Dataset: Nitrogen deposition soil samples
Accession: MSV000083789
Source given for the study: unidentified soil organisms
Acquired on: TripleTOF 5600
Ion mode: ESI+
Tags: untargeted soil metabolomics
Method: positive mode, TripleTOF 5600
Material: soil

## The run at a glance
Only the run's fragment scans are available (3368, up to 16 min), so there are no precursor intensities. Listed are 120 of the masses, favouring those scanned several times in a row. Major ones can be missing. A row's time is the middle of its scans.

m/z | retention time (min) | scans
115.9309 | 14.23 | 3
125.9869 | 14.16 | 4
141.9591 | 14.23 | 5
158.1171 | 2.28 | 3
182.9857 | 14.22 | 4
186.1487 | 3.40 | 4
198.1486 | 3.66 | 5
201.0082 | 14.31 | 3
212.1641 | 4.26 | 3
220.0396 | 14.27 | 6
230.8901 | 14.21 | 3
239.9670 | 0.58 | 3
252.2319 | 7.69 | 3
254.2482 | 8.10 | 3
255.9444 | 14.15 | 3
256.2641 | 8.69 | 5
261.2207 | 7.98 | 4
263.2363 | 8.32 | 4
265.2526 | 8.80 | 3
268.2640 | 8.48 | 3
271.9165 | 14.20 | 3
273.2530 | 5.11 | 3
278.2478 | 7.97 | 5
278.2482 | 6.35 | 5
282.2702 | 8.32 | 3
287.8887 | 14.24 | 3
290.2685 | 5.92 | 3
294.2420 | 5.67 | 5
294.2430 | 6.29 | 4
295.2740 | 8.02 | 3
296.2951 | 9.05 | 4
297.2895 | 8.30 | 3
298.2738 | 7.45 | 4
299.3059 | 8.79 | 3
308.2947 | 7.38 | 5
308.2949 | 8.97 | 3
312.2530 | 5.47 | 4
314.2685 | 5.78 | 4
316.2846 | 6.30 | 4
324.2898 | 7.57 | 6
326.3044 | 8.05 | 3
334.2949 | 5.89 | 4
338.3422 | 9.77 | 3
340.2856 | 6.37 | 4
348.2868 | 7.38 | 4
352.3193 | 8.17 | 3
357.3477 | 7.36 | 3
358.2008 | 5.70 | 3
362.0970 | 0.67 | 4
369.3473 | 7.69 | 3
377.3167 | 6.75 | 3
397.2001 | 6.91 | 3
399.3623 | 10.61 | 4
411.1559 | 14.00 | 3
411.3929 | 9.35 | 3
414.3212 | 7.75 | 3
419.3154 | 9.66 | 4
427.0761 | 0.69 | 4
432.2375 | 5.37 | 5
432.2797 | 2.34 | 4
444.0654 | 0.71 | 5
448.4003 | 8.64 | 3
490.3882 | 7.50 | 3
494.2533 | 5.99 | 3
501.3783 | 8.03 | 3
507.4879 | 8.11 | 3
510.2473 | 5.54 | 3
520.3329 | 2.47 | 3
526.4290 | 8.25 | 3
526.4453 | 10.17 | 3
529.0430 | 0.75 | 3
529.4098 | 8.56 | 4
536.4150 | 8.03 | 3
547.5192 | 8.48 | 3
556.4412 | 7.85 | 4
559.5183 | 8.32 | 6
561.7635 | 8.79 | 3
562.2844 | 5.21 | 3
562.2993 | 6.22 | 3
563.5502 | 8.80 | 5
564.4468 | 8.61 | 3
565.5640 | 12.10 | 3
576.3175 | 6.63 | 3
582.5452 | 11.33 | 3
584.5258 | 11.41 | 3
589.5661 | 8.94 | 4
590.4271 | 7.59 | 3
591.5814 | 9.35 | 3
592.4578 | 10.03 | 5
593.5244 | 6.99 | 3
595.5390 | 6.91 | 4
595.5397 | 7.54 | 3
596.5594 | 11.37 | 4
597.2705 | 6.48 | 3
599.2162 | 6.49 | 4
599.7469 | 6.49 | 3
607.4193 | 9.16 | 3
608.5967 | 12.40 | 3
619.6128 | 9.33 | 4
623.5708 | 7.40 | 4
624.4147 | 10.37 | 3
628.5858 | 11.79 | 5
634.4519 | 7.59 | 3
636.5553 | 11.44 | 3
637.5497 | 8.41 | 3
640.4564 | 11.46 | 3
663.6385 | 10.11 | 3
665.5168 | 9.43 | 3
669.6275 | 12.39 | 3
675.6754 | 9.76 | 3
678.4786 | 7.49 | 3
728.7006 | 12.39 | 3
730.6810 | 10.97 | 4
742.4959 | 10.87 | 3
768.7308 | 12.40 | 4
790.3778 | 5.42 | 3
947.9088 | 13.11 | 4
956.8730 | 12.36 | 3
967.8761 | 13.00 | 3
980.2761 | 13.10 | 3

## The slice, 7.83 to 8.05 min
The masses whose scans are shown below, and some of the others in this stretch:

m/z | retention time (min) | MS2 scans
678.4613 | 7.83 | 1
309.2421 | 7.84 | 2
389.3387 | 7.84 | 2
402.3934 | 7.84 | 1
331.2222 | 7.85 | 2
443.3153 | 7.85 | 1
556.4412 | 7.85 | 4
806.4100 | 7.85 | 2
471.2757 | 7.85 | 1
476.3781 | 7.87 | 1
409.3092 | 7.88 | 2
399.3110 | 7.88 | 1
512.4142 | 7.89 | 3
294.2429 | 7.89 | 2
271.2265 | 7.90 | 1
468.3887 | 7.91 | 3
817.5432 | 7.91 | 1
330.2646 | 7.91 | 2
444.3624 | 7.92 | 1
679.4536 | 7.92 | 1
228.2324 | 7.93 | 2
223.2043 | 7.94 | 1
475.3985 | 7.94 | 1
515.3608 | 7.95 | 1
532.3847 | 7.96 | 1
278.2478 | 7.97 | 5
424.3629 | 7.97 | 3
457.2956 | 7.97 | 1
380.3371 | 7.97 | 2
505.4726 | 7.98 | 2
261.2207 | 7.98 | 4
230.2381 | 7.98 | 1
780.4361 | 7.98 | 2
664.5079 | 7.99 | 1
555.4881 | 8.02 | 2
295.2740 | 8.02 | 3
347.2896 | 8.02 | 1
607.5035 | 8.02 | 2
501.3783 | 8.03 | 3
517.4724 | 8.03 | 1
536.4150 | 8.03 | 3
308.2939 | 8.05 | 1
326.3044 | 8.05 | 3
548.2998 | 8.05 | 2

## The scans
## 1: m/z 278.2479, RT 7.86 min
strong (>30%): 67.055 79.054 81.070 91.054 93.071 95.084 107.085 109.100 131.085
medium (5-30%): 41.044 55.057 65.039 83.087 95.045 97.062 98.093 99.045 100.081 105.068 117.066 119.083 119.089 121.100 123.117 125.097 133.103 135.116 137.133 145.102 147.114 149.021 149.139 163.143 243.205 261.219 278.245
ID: Ion formula C18H32NO+; adduct and structure open.
Assigned peaks:
- m/z 65.039 C5H5+
- m/z 67.055 C5H7+
- m/z 79.054 C6H7+ loss of C12H25NO
- m/z 81.070 C6H9+ loss of C12H23NO
- m/z 91.054 C7H7+ loss of C11H25NO
- m/z 93.071 C7H9+ loss of C11H23NO
- m/z 107.085 C8H11+ loss of C10H21NO
- m/z 121.100 C9H13+ loss of C9H19NO
- m/z 123.117 C9H15+ loss of C9H17NO
- m/z 125.097 C8H13O+ loss of C10H19N
- m/z 131.085 C10H11+
- m/z 133.103 C10H13+ loss of C8H19NO
- m/z 135.116 C10H15+ loss of C8H17NO
- m/z 137.133 C10H17+ loss of C8H15NO
- m/z 145.102 C11H13+
- m/z 278.245 C18H32NO+ (precursor)

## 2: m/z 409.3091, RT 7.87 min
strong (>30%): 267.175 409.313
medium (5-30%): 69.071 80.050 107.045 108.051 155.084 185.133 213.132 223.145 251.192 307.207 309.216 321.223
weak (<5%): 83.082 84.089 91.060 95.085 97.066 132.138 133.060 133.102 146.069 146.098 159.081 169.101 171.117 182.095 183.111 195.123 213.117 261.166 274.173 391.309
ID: Ion formula probably C28H41O2+. This scan alone may not settle the call.
Assigned peaks:
- m/z 69.071 C5H9+
- m/z 95.085 C7H11+
- m/z 97.066 C6H9O+
- m/z 155.084 C12H11+
- m/z 159.081 C11H11O+
- m/z 169.101 C13H13+
- m/z 171.117 C13H15+
- m/z 185.133 C14H17+
- m/z 267.175 C19H23O+ loss of C9H18O
- m/z 307.207 C22H27O+ loss of C6H14O
- m/z 321.223 C23H29O+ loss of C5H12O
- m/z 409.313 C28H41O2+ (precursor)

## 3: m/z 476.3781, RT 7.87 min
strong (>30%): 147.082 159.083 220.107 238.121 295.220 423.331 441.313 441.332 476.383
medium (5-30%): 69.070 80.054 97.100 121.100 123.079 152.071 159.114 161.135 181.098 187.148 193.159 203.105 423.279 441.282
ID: Fragments with one fitting formula: 97.100 C7H13+, 69.070 C5H9+. No confident formula. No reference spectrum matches.

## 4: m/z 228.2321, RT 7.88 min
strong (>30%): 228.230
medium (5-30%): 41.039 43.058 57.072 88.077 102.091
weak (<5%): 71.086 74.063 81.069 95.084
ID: Fragments with one fitting formula: 88.077 C4H10NO+, 71.086 C5H11+, 41.039 C3H5+. No confident formula. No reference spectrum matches.

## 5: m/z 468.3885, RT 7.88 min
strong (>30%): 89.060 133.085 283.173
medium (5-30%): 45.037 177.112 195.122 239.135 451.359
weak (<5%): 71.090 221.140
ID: C24H54NO7+; most likely C24H50O7 as [M+NH4]+. No structure assigned.
Chance of each structure for C24H50O7 [M+NH4]+:
- Hexaethylene glycol monododecyl ether, CCCCCCCCCCCCOCCOCCOCCOCCOCCOCCO 45%
- CCCCCCCCCCC(C)OCCOCCOCCOCCOCCOCCO (in silico) 4%
- CCCCCCCC(CCCC)OCCOCCOCCOCCOCCOCCO 3%
- something else 48%
Assigned peaks:
- m/z 195.122 C8H19O5+

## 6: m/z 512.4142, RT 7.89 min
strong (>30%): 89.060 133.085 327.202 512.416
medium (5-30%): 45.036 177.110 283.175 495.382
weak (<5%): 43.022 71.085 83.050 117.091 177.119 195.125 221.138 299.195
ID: C26H58NO8+; most likely C26H54O8 as [M+NH4]+. No structure assigned.
Chance of each structure for C26H54O8 [M+NH4]+:
- Dodecylheptaglycol, CCCCCCCCCCCCOCCOCCOCCOCCOCCOCCOCCO 18%
- CCCCCCCCCCC(C)OCCOCCOCCOCCOCCOCCOCCO (in silico) 7%
- CCCCCCCC(CCCC)OCCOCCOCCOCCOCCOCCOCCO 6%
- something else 69%
Assigned peaks:
- m/z 89.060 C4H9O2+
- m/z 133.085 C6H13O3+
- m/z 283.175 C12H27O7+
- m/z 327.202 C14H31O8+ loss of C12H27N
- m/z 512.416 C26H58NO8+ (precursor)

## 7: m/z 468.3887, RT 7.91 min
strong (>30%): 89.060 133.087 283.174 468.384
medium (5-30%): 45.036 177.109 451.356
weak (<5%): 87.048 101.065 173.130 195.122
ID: C24H54NO7+; most likely C24H50O7 as [M+NH4]+. No structure assigned.
Chance of each structure for C24H50O7 [M+NH4]+:
- Hexaethylene glycol monododecyl ether, CCCCCCCCCCCCOCCOCCOCCOCCOCCOCCO 45%
- CCCCCCCCCCC(C)OCCOCCOCCOCCOCCOCCO (in silico) 4%
- CCCCCCCC(CCCC)OCCOCCOCCOCCOCCOCCO 3%
- something else 48%
Assigned peaks:
- m/z 283.174 C12H27O7+ loss of C12H27N

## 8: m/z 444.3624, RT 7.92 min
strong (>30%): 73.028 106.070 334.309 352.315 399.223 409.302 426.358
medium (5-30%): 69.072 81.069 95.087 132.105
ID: Fragments with one fitting formula: 95.087 C7H11+, 73.028 C3H5O2+. No confident formula. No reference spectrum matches.

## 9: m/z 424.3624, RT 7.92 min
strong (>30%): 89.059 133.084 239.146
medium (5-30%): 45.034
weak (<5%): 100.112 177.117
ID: Ion formula C22H50NO6+; adduct and structure open. This scan alone may not settle the call. Some main peaks are unassigned, so the spectrum may be mixed.

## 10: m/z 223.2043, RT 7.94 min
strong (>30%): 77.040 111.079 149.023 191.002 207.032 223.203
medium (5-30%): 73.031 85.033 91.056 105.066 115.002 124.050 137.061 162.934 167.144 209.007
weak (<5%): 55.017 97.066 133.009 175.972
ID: Likely siloxane background ion.

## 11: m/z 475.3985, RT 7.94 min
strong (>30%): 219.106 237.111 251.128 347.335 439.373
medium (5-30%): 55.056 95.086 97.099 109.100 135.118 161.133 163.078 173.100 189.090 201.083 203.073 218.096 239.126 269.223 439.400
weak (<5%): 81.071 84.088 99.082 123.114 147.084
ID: Fragments with one fitting formula: 161.133 C12H17+, 135.118 C10H15+, 95.086 C7H11+. No confident formula. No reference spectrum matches.

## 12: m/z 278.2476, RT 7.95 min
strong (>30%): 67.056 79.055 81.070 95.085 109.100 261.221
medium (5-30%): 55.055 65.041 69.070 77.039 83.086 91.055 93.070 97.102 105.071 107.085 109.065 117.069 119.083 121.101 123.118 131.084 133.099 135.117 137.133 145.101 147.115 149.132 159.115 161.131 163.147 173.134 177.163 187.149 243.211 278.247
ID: Ion formula C18H32NO+; adduct and structure open. Likely class: Fatty Acyls.
Assigned peaks:
- m/z 55.055 C4H7+
- m/z 67.056 C5H7+
- m/z 69.070 C5H9+
- m/z 77.039 C6H5+
- m/z 79.055 C6H7+ loss of C12H25NO
- m/z 81.070 C6H9+ loss of C12H23NO
- m/z 83.086 C6H11+ loss of C12H21NO
- m/z 91.055 C7H7+ loss of C11H25NO
- m/z 93.070 C7H9+ loss of C11H23NO
- m/z 95.085 C7H11+ loss of C11H21NO
- m/z 97.102 C7H13+ loss of C11H19NO
- m/z 105.071 C8H9+ loss of C10H23NO
- m/z 107.085 C8H11+ loss of C10H21NO
- m/z 109.065 C7H9O+ loss of C11H23N
- m/z 109.100 C8H13+ loss of C10H19NO
- m/z 117.069 C9H9+
- m/z 121.101 C9H13+ loss of C9H19NO
- m/z 123.118 C9H15+ loss of C9H17NO
- m/z 135.117 C10H15+ loss of C8H17NO
- m/z 137.133 C10H17+ loss of C8H15NO
- m/z 145.101 C11H13+
- m/z 149.132 C11H17+ loss of C7H15NO
- m/z 163.147 C12H19+ loss of C6H13NO
- m/z 177.163 C13H21+ loss of C5H11NO
- m/z 243.211 C18H27+ loss of H2O + NH3
- m/z 261.221 C18H29O+ loss of NH3
- m/z 278.247 C18H32NO+ (precursor)

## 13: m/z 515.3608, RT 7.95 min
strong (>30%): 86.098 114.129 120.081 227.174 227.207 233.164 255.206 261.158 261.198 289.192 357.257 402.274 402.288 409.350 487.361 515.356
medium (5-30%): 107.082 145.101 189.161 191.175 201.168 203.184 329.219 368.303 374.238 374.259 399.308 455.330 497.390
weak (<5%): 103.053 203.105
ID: Fragments with one fitting formula: 120.081 C8H10N+, 114.129 C7H16N+, 86.098 C5H12N+. Often a marker: 120.081 (phenylalanine immonium), 86.098 (leucine or isoleucine immonium); isomers are possible. No confident formula. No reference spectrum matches.

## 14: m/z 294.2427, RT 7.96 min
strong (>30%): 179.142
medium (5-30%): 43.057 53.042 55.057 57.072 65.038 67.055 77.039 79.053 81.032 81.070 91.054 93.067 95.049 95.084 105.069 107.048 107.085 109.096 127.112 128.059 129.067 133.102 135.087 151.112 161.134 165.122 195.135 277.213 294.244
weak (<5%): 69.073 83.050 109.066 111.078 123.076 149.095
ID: Ion formula C18H32NO2+; adduct and structure open.
Assigned peaks:
- m/z 65.038 C5H5+
- m/z 67.055 C5H7+
- m/z 77.039 C6H5+
- m/z 79.053 C6H7+
- m/z 81.032 C5H5O+
- m/z 81.070 C6H9+
- m/z 91.054 C7H7+
- m/z 95.049 C6H7O+ loss of C12H25NO
- m/z 95.084 C7H11+ loss of C11H21NO2
- m/z 107.085 C8H11+ loss of C10H21NO2
- m/z 127.112 C8H15O+ loss of C10H17NO
- m/z 133.102 C10H13+ loss of C8H19NO2
- m/z 151.112 C10H15O+ loss of C8H17NO
- m/z 161.134 C12H17+ loss of C6H15NO2
- m/z 179.142 C12H19O+ loss of C6H13NO
- m/z 294.244 C18H32NO2+ (precursor)

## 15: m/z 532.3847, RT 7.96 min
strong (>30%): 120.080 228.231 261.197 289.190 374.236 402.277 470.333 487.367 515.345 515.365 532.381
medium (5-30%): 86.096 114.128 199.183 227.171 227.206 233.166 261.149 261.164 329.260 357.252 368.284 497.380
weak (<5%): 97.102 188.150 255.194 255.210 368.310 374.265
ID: Mass differences fit CH3NO to 487.367. Fragments with one fitting formula: 114.128 C7H16N+, 86.096 C5H12N+. Often a marker: 86.096 (leucine or isoleucine immonium); isomers are possible. No confident formula. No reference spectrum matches.

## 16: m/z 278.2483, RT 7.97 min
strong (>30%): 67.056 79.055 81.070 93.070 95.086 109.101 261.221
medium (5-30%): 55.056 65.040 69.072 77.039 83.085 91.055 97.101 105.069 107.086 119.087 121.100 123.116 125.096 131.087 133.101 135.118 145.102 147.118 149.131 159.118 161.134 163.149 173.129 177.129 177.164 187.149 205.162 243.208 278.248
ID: Ion formula C18H32NO+; adduct and structure open.
Assigned peaks:
- m/z 65.040 C5H5+
- m/z 77.039 C6H5+
- m/z 79.055 C6H7+ loss of C12H25NO
- m/z 81.070 C6H9+ loss of C12H23NO
- m/z 83.085 C6H11+ loss of C12H21NO
- m/z 91.055 C7H7+ loss of C11H25NO
- m/z 93.070 C7H9+ loss of C11H23NO
- m/z 95.086 C7H11+ loss of C11H21NO
- m/z 97.101 C7H13+ loss of C11H19NO
- m/z 105.069 C8H9+ loss of C10H23NO
- m/z 107.086 C8H11+ loss of C10H21NO
- m/z 109.101 C8H13+ loss of C10H19NO
- m/z 119.087 C9H11+ loss of C9H21NO
- m/z 121.100 C9H13+ loss of C9H19NO
- m/z 123.116 C9H15+ loss of C9H17NO
- m/z 125.096 C8H13O+ loss of C10H19N
- m/z 131.087 C10H11+
- m/z 133.101 C10H13+ loss of C8H19NO
- m/z 135.118 C10H15+ loss of C8H17NO
- m/z 145.102 C11H13+
- m/z 147.118 C11H15+ loss of C7H17NO
- m/z 163.149 C12H19+ loss of C6H13NO
- m/z 177.129 C12H17O+ loss of C6H15N
- m/z 177.164 C13H21+ loss of C5H11NO
- m/z 261.221 C18H29O+ loss of NH3
- m/z 278.248 C18H32NO+ (precursor)

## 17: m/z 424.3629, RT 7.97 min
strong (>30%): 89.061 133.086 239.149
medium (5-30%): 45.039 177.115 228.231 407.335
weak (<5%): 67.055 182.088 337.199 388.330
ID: [M+NH4]+ of C22H46O6; probably Laureth-5, CCCCCCCCCCCCOCCOCCOCCOCCOCCO or a near isomer.
Chance of each structure for C22H46O6 [M+NH4]+:
- Laureth-5, CCCCCCCCCCCCOCCOCCOCCOCCOCCO 47%
- CCCCCCCCCCC(C)OCCOCCOCCOCCOCCO 17%
- CCCCCCCCCC(CC)OCCOCCOCCOCCOCCO 9%
- CCCCCCCC(CCCC)OCCOCCOCCOCCOCCO 4%
- something else 23%
Assigned peaks:
- m/z 67.055 C5H7+
- m/z 228.231 C14H30NO+
- m/z 239.149 C10H23O6+ loss of C12H27N
- m/z 407.335 C22H47O6+ loss of NH3

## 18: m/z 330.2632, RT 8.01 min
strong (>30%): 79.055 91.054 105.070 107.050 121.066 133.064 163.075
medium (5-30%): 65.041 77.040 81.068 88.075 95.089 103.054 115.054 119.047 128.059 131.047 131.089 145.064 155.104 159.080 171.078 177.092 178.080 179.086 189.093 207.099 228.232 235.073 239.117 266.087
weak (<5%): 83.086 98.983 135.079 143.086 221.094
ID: Ion formula probably C18H36NO4+.
Assigned peaks:
- m/z 77.040 C6H5+
- m/z 79.055 C6H7+
- m/z 83.086 C6H11+
- m/z 91.054 C7H7+
- m/z 103.054 C8H7+
- m/z 105.070 C8H9+
- m/z 107.050 C7H7O+
- m/z 115.054 C9H7+
- m/z 121.066 C8H9O+
- m/z 133.064 C9H9O+
- m/z 143.086 C11H11+
- m/z 145.064 C10H9O+
- m/z 159.080 C11H11O+
- m/z 163.075 C10H11O2+
- m/z 177.092 C11H13O2+
- m/z 228.232 C14H30NO+ loss of C4H6O3

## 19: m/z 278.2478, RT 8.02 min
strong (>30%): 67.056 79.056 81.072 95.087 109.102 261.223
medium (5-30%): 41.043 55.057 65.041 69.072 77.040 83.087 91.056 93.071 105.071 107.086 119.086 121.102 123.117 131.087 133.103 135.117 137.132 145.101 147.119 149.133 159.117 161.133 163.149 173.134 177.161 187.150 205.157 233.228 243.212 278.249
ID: Ion formula C18H32NO+; adduct and structure open.
Assigned peaks:
- m/z 79.056 C6H7+ loss of C12H25NO
- m/z 83.087 C6H11+ loss of C12H21NO
- m/z 91.056 C7H7+ loss of C11H25NO
- m/z 93.071 C7H9+ loss of C11H23NO
- m/z 95.087 C7H11+ loss of C11H21NO
- m/z 105.071 C8H9+ loss of C10H23NO
- m/z 107.086 C8H11+ loss of C10H21NO
- m/z 109.102 C8H13+ loss of C10H19NO
- m/z 119.086 C9H11+ loss of C9H21NO
- m/z 121.102 C9H13+ loss of C9H19NO
- m/z 123.117 C9H15+ loss of C9H17NO
- m/z 131.087 C10H11+
- m/z 135.117 C10H15+ loss of C8H17NO
- m/z 137.132 C10H17+ loss of C8H15NO
- m/z 145.101 C11H13+
- m/z 149.133 C11H17+ loss of C7H15NO
- m/z 161.133 C12H17+ loss of C6H15NO
- m/z 163.149 C12H19+ loss of C6H13NO
- m/z 233.228 C17H29+ loss of CH3NO
- m/z 243.212 C18H27+ loss of H2O + NH3
- m/z 261.223 C18H29O+ loss of NH3
- m/z 278.249 C18H32NO+ (precursor)

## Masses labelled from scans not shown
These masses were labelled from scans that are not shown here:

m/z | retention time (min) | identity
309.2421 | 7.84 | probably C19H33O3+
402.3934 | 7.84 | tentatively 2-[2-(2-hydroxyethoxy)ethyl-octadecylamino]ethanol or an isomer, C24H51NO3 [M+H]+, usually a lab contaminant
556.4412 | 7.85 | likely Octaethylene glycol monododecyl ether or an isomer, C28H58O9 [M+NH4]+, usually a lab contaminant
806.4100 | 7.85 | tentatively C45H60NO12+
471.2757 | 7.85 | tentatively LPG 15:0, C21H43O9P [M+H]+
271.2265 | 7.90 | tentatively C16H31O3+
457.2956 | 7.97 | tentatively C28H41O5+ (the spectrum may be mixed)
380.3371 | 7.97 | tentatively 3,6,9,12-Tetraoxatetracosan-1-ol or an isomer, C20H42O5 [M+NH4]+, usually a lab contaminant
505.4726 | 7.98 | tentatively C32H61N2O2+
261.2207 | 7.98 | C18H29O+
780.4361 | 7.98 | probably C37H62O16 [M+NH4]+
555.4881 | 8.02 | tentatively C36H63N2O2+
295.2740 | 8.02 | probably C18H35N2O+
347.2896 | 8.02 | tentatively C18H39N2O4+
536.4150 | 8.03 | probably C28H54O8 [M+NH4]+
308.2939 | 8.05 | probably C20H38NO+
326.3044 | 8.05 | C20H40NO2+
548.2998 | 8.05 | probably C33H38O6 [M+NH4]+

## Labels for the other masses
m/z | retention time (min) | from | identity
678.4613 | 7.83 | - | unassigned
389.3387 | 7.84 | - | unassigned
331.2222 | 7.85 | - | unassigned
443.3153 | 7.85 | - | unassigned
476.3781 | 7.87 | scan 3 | unassigned
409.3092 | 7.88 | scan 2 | tentatively C28H41O2+
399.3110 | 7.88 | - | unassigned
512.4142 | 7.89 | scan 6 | probably C26H54O8 [M+NH4]+, in a PEG-type series, so probably a contaminant
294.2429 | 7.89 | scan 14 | C18H32NO2+
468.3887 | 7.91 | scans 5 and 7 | probably C24H50O7 [M+NH4]+, in a PEG-type series, so probably a contaminant
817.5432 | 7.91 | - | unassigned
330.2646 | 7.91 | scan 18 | tentatively C18H36NO4+
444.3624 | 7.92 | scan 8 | unassigned
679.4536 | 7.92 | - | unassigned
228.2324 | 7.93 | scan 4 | unassigned
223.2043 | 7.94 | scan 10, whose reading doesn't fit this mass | unassigned
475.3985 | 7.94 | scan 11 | unassigned
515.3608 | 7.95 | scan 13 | unassigned
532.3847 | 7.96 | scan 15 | unassigned
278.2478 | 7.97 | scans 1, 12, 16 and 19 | C18H32NO+
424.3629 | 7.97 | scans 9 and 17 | likely Laureth-5 or an isomer, C22H46O6 [M+NH4]+, usually a lab contaminant
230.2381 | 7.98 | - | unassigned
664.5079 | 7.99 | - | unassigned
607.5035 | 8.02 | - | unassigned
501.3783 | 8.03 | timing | probably [M+H-H2O]+ of the molecule that gives 536.4150 (C28H54O8)
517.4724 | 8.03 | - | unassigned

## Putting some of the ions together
- At 8.03 min, 2 masses probably come from one molecule, C28H54O8: 536.4150 [M+NH4]+ and 501.3783 [M+H-H2O]+.